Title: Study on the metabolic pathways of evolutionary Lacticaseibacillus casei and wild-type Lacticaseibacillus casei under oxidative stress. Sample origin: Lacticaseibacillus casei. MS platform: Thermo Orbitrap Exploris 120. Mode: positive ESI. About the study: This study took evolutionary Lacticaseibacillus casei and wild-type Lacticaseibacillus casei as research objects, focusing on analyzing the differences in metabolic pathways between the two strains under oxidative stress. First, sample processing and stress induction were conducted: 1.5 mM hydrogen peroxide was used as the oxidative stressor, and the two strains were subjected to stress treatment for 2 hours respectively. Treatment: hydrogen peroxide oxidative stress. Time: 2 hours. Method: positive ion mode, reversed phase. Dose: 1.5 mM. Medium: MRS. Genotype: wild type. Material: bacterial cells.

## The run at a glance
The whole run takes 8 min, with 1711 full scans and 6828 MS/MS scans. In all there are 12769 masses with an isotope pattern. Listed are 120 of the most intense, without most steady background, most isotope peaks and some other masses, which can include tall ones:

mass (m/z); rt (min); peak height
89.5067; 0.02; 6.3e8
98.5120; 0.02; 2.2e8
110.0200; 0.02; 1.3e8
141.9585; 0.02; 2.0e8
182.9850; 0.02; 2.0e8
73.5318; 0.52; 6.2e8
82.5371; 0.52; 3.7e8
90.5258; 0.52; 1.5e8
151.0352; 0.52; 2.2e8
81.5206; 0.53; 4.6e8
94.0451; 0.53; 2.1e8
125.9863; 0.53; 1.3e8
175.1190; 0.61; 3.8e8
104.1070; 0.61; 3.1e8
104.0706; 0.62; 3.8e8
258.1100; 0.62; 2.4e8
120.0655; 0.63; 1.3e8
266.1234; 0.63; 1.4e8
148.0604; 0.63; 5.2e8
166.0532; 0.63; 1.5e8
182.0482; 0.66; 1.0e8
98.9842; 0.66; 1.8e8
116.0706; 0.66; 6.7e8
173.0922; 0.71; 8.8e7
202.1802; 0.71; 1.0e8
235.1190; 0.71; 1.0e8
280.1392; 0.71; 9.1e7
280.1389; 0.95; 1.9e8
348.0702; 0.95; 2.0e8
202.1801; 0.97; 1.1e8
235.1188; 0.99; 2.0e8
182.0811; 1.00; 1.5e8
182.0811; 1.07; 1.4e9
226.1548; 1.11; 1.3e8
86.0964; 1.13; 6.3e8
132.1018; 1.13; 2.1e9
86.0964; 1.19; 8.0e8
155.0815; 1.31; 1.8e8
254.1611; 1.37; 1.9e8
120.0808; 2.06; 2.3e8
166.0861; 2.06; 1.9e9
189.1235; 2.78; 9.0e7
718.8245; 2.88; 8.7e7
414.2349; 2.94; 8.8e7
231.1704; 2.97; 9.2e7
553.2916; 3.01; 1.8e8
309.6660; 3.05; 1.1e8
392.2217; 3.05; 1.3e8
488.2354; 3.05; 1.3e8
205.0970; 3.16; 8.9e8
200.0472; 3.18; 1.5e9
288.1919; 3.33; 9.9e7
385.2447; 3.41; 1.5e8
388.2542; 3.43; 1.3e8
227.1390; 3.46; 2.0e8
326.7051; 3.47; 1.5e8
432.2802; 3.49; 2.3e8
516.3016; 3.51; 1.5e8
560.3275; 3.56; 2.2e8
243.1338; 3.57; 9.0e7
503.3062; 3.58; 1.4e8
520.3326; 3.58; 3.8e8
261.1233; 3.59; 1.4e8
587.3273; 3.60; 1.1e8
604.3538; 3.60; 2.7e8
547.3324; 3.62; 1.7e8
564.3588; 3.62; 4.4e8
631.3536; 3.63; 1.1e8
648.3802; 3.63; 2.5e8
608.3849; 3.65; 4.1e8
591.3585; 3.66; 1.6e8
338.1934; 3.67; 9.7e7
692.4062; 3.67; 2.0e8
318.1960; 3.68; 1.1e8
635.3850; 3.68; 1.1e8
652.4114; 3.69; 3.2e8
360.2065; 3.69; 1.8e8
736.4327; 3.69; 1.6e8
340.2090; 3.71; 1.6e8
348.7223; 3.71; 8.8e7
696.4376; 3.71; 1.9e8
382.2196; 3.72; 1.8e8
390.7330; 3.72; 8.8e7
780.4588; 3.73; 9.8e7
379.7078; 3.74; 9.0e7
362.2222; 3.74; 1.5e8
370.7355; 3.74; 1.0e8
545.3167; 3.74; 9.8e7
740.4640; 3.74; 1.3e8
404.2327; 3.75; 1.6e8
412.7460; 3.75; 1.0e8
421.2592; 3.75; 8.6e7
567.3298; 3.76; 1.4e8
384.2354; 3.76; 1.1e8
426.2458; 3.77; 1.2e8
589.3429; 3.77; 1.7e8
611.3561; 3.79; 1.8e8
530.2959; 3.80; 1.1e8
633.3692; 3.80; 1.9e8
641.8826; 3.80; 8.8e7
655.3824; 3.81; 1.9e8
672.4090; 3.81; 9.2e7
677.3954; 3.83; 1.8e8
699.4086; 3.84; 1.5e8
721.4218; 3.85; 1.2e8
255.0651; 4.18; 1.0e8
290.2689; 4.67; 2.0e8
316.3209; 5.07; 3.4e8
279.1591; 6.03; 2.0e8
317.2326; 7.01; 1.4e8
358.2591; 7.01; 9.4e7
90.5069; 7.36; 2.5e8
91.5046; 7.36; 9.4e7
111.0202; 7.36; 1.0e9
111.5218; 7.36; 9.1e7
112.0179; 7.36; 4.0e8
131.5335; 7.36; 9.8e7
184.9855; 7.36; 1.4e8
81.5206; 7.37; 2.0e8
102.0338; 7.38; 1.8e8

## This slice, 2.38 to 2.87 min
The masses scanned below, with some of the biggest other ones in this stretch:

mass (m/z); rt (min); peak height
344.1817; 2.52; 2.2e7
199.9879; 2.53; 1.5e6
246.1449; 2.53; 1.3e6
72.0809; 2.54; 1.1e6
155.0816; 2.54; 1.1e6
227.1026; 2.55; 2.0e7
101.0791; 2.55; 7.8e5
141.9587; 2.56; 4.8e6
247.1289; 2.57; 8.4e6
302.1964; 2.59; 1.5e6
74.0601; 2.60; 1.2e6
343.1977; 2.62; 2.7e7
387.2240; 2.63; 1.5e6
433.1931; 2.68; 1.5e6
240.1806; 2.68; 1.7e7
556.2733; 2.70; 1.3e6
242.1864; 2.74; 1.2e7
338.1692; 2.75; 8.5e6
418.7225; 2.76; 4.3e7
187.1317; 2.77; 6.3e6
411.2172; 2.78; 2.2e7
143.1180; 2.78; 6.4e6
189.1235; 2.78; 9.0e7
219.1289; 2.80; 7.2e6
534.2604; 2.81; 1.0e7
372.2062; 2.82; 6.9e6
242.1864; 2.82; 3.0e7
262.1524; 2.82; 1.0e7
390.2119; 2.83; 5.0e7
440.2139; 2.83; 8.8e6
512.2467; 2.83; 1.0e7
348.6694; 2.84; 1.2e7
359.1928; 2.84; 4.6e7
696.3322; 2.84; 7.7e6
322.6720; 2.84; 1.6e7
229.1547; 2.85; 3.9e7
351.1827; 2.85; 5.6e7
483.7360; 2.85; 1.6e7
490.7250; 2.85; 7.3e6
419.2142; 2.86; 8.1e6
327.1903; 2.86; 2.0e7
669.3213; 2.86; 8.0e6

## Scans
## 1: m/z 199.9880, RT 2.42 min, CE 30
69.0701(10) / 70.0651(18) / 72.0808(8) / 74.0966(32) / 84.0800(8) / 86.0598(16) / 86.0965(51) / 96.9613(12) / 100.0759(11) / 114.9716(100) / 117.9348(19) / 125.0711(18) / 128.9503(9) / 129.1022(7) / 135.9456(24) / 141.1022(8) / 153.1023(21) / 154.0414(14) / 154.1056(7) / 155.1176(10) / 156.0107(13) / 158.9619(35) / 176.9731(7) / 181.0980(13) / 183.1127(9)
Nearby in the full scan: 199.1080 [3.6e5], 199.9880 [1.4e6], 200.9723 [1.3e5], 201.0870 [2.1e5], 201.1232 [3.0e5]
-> Likely metal adduct ion. (p = 0.74)

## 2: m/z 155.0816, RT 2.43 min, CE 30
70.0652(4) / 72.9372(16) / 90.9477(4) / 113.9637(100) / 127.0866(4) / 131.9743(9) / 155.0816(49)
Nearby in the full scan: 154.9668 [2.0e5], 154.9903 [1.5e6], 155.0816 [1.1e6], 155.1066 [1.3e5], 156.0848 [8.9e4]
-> Composition C7H11N2O2+; not identified further. Possibly formed in the source. Much of the strong signal is not assigned to this ion. The spectrum may be mixed.

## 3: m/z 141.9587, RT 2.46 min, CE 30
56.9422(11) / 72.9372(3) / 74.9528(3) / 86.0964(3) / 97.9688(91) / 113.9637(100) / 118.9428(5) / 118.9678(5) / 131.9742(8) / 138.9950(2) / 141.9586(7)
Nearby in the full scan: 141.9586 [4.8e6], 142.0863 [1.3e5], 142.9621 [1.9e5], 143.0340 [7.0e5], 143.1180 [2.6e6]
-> Likely inorganic or metal-containing ion. (p = 0.80)

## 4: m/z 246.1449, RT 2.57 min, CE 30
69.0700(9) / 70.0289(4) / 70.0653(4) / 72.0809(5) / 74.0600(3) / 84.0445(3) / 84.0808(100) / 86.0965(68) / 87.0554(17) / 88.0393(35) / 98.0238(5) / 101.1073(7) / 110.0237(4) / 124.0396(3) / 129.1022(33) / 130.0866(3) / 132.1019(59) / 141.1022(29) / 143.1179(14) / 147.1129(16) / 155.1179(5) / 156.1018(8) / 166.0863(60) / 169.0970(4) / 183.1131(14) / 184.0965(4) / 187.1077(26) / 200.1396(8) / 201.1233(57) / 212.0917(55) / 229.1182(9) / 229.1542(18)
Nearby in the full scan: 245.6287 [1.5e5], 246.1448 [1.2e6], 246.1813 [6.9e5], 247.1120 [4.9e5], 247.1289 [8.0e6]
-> Ion C10H20N3O4+, likely [M+H]+ of C10H19N3O4; structure open. (p = 0.97). Likely class: Carboxylic acids and derivatives.
Fragment ions: 69.0700 = C5H9+ loss of C5H11N3O4; 70.0653 = C4H8N+ loss of C6H12N2O4; 72.0809 = C4H10N+ loss of C6H10N2O4; 84.0808 = C5H10N+ loss of C5H10N2O4; 86.0965 = C5H12N+ loss of C5H8N2O4; 87.0554 = C3H7N2O+ loss of C7H13NO3; 88.0393 = C3H6NO2+ loss of C7H14N2O2; 98.0238 = C4H4NO2+ loss of C6H16N2O2; 101.1073 = C5H13N2+ loss of C5H7NO4; 129.1022 = C6H13N2O+ loss of C4H7NO3; 132.1019 = C6H14NO2+ loss of C4H6N2O2; 141.1022 = C7H13N2O+ loss of C3H7NO3; 143.1179 = C7H15N2O+ loss of C3H5NO3; 147.1129 = C6H15N2O2+ loss of C4H5NO2; 155.1179 = C8H15N2O+ loss of C2H5NO3; 156.1018 = C8H14NO2+ loss of C2H6N2O2; 166.0863 = C9H12NO2+; 183.1131 = C9H15N2O2+ loss of CH5NO2; 184.0965 = C9H14NO3+ loss of CH6N2O; 187.1077 = C8H15N2O3+ loss of C2H5NO; 200.1396 = C9H18N3O2+ loss of CH2O2; 201.1233 = C9H17N2O3+ loss of CH3NO; 229.1182 = C10H17N2O4+ loss of NH3
Candidates for C10H19N3O4 [M+H]+, with the chance of each: Asn-Leu, CC(C)CC(NC(=O)C(N)CC(N)=O)C(=O)O (0.12); Asparaginyl-Isoleucine, CCC(C)C(NC(=O)C(N)CC(N)=O)C(=O)O (0.04); other (0.84)

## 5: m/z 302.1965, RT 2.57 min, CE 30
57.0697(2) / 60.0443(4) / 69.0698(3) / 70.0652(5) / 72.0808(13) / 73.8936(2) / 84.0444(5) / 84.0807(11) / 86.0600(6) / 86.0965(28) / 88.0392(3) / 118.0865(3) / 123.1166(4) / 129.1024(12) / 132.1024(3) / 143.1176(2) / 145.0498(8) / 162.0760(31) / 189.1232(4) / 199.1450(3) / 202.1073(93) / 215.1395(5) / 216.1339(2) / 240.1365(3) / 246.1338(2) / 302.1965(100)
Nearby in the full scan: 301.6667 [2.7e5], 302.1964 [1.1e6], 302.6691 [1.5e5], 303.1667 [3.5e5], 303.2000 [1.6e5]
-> Ion formula probably C15H28NO5+. (p = 0.53).
Fragment ions: 70.0652 = C4H8N+; 72.0808 = C4H10N+; 84.0444 = C4H6NO+; 84.0807 = C5H10N+; 86.0600 = C4H8NO+; 86.0965 = C5H12N+; 123.1166 = C9H15+ loss of C6H13NO5; 145.0498 = C6H9O4+ loss of C9H19NO; 162.0760 = C6H12NO4+ loss of C9H16O; 202.1073 = C9H16NO4+ loss of C6H12O; 302.1965 = C15H28NO5+ precursor
Candidates for C15H27NO5 [M+H]+, with the chance of each: CC1(C)CC(O)CC(C)(C)N1CCOC(=O)CCC(=O)O (0.21); CC1(C)CC(O)CC(C)(C)N1CCOC(=O)CCOC=O (0.05); CC1(C)CC(O)CC(C)(C)N1C(CCCC(=O)O)C(=O)O (in silico) (0.03); other (0.71)

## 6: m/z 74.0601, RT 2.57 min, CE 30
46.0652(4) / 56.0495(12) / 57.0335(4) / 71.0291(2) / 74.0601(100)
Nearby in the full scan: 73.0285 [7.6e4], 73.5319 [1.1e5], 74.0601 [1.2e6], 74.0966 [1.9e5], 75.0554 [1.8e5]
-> Ion C3H8NO+, likely [M+H]+ of C3H7NO; structure open. (p = 0.88).
Fragment ions: 46.0652 = C2H8N+ loss of CO; 56.0495 = C3H6N+ loss of H2O; 57.0335 = C3H5O+ loss of NH3; 74.0601 = C3H8NO+ precursor
Candidates for C3H7NO [M+H]+, with the chance of each: Aminoacetone, CC(=O)CN (0.22); Propanamide, CCC(N)=O (0.09); 2-aminoprop-2-en-1-ol, C=C(N)CO (0.03); other (0.66)

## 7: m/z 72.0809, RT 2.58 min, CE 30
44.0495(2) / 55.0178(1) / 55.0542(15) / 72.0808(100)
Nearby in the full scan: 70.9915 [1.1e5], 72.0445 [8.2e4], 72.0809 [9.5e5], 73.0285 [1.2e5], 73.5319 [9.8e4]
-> Ion C4H10N+, likely [M+H]+ of C4H9N; structure open. (p = 0.97).
Fragment ions: 44.0495 = C2H6N+ loss of C2H4; 55.0542 = C4H7+ loss of NH3; 72.0808 = C4H10N+ precursor
Candidates for C4H9N [M+H]+, with the chance of each: Pyrrolidine, C1CCNC1 (0.16); other (0.84)

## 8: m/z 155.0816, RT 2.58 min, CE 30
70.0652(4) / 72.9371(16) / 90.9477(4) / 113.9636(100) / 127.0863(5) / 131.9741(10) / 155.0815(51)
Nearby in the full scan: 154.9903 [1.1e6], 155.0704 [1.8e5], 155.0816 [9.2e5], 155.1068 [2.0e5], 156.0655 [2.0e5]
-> Composition C7H11N2O2+; not identified further. Possibly formed in the source. Much of the strong signal is not assigned to this ion. The spectrum may be mixed.

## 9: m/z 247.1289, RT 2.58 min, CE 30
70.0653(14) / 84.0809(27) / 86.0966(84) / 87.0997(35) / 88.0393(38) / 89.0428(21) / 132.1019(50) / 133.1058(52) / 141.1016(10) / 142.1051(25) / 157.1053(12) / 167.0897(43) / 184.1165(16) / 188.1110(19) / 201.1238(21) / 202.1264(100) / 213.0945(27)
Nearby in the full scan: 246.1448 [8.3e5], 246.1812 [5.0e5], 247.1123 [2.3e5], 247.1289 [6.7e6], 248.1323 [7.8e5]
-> Composition C10H19N2O5+; not identified further.

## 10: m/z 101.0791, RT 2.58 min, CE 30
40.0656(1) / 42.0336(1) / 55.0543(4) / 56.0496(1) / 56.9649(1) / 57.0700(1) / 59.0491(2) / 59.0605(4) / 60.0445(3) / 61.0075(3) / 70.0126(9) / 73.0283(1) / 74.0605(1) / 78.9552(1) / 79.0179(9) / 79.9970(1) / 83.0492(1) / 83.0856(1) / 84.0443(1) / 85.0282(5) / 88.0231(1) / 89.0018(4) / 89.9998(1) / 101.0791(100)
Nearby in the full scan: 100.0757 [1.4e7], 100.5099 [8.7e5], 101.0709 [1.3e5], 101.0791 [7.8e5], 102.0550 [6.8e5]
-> No annotation. The spectrum may be mixed.

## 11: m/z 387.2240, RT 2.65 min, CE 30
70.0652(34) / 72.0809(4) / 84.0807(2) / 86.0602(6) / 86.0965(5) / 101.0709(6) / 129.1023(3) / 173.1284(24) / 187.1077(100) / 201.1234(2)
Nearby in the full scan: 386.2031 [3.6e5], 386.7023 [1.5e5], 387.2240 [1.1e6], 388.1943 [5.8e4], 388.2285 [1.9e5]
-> Ion C17H31N4O6+, likely [M+H]+ of C17H30N4O6; structure open. (p = 0.99).
Fragment ions: 70.0652 = C4H8N+; 86.0602 = C4H8NO+; 86.0965 = C5H12N+; 101.0709 = C4H9N2O+; 173.1284 = C8H17N2O2+; 187.1077 = C8H15N2O3+
Candidates for C17H30N4O6 [M+H]+, with the chance of each: CC(NC(=O)C1CCCN1C(=O)C(NC(=O)C(N)C(C)O)C(C)C)C(=O)O (in silico) (0.21); other (0.79)

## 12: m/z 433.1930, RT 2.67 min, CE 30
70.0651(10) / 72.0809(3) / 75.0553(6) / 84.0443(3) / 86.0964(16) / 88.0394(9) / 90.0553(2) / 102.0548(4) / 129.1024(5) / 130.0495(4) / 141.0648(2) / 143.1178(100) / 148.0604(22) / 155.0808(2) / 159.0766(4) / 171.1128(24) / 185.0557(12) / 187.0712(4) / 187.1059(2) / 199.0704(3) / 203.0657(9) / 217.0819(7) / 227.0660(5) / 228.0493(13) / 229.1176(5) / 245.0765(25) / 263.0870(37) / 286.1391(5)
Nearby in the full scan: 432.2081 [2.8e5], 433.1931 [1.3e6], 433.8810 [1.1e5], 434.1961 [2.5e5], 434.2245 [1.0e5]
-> Ion C17H29N4O9+, likely [M+H]+ of C17H28N4O9; structure open. (p = 1.00). Likely class: Polypeptides.
Fragment ions: 70.0651 = C4H8N+; 75.0553 = C2H7N2O+; 86.0964 = C5H12N+; 88.0394 = C3H6NO2+; 102.0548 = C4H8NO2+; 129.1024 = C6H13N2O+; 130.0495 = C5H8NO3+; 143.1178 = C7H15N2O+; 148.0604 = C5H10NO4+; 171.1128 = C8H15N2O2+; 185.0557 = C7H9N2O4+; 187.0712 = C7H11N2O4+; 203.0657 = C7H11N2O5+; 217.0819 = C8H13N2O5+; 227.0660 = C9H11N2O5+; 228.0493 = C9H10NO6+; 229.1176 = C10H17N2O4+; 245.0765 = C9H13N2O6+ loss of C8H16N2O3; 263.0870 = C9H15N2O7+ loss of C8H14N2O2; 286.1391 = C12H20N3O5+ loss of C5H9NO4

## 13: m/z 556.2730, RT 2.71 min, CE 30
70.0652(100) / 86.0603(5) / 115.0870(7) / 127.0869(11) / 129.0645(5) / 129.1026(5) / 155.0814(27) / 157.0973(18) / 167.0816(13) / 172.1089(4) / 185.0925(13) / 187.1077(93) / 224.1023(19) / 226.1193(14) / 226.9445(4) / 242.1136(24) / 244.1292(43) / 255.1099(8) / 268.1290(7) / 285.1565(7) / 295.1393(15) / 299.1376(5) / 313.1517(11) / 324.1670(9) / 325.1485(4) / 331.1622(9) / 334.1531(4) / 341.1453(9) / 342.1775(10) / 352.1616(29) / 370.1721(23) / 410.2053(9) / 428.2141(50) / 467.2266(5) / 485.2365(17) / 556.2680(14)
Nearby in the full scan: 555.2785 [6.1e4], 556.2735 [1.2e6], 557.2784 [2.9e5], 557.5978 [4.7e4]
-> Ion C23H38N7O9+, likely [M+H]+ of C23H37N7O9; structure open. (p = 0.95). Likely class: Polypeptides.
Fragment ions: 70.0652 = C4H8N+; 86.0603 = C4H8NO+; 115.0870 = C5H11N2O+; 127.0869 = C6H11N2O+; 129.1026 = C6H13N2O+; 155.0814 = C7H11N2O2+; 157.0973 = C7H13N2O2+; 167.0816 = C8H11N2O2+; 185.0925 = C8H13N2O3+; 187.1077 = C8H15N2O3+; 224.1023 = C10H14N3O3+; 226.1193 = C10H16N3O3+; 242.1136 = C10H16N3O4+; 244.1292 = C10H18N3O4+; 268.1290 = C12H18N3O4+; 285.1565 = C12H21N4O4+; 313.1517 = C15H23NO6+•; 324.1670 = C14H22N5O4+; 325.1485 = C13H25O9+; 341.1453 = C14H21N4O6+; 342.1775 = C14H24N5O5+; 352.1616 = C15H22N5O5+; 370.1721 = C15H24N5O6+ loss of C8H14N2O3; 428.2141 = C18H30N5O7+ loss of C5H8N2O2; 556.2680 = C23H38N7O9+ precursor
Candidates for C23H37N7O9 [M+H]+, with the chance of each: CC(N)C(=O)NCC(=O)N1CCCC1C(=O)NC(CO)C(=O)NCC(=O)N1CCCC1C(=O)NC(C)C(=O)O (in silico) (0.11); other (0.89)

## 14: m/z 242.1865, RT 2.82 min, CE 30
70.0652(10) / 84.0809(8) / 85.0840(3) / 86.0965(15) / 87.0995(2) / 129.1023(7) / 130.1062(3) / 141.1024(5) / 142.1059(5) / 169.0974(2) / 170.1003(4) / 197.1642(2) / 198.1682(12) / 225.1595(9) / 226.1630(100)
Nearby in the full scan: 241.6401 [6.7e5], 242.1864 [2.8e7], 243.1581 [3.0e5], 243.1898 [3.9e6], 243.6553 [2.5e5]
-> Composition C12H24N3O2+; not identified further. A better scan would help confirm this. Much of the strong signal is not assigned to this ion.

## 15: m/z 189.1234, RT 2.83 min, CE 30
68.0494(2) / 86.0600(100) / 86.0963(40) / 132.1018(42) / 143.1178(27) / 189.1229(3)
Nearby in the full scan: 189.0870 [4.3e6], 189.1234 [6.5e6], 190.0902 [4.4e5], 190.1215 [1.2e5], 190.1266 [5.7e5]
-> Composition C8H17N2O3+; not identified further. (p = 1.00). Likely class: Carboxylic acids and derivatives.
Fragment ions: 86.0600 = C4H8NO+ loss of C4H9NO2; 86.0963 = C5H12N+ loss of C3H5NO3; 132.1018 = C6H14NO2+ loss of C2H3NO; 143.1178 = C7H15N2O+ loss of CH2O2; 189.1229 = C8H17N2O3+ precursor

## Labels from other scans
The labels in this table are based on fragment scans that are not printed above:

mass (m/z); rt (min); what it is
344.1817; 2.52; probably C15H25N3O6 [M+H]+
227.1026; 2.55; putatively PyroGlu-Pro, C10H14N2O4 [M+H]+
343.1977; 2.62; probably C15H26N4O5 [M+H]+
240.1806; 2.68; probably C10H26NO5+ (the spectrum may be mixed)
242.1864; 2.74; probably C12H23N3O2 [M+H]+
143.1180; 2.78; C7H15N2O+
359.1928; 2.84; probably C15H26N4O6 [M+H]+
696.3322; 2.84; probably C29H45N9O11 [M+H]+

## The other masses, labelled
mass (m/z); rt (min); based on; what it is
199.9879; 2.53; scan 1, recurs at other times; probably a metal adduct ion (perhaps background, or a peak's tail)
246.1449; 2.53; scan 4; probably C10H19N3O4 [M+H]+
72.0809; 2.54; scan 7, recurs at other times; probably C4H9N [M+H]+ (perhaps background, or a peak's tail)
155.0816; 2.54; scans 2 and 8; probably C7H11N2O2+ (the spectrum may be mixed)
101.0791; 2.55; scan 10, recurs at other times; not assigned (perhaps background, or a peak's tail)
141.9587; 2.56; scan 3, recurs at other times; probably an inorganic or metal-containing ion (perhaps background, or a peak's tail)
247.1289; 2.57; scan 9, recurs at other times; probably C10H19N2O5+ (perhaps background, or a peak's tail)
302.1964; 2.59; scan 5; tentatively C15H28NO5+
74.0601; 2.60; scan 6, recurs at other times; probably C3H7NO [M+H]+ (perhaps background, or a peak's tail)
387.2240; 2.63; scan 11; probably C17H30N4O6 [M+H]+
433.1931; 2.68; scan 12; probably C17H28N4O9 [M+H]+
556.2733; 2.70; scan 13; probably C23H37N7O9 [M+H]+
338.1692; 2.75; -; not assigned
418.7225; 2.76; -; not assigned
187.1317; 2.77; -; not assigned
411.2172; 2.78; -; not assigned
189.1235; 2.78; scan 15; C8H17N2O3+
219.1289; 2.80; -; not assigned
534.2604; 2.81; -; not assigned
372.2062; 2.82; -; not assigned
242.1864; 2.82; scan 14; probably C12H24N3O2+ (the spectrum may be mixed)
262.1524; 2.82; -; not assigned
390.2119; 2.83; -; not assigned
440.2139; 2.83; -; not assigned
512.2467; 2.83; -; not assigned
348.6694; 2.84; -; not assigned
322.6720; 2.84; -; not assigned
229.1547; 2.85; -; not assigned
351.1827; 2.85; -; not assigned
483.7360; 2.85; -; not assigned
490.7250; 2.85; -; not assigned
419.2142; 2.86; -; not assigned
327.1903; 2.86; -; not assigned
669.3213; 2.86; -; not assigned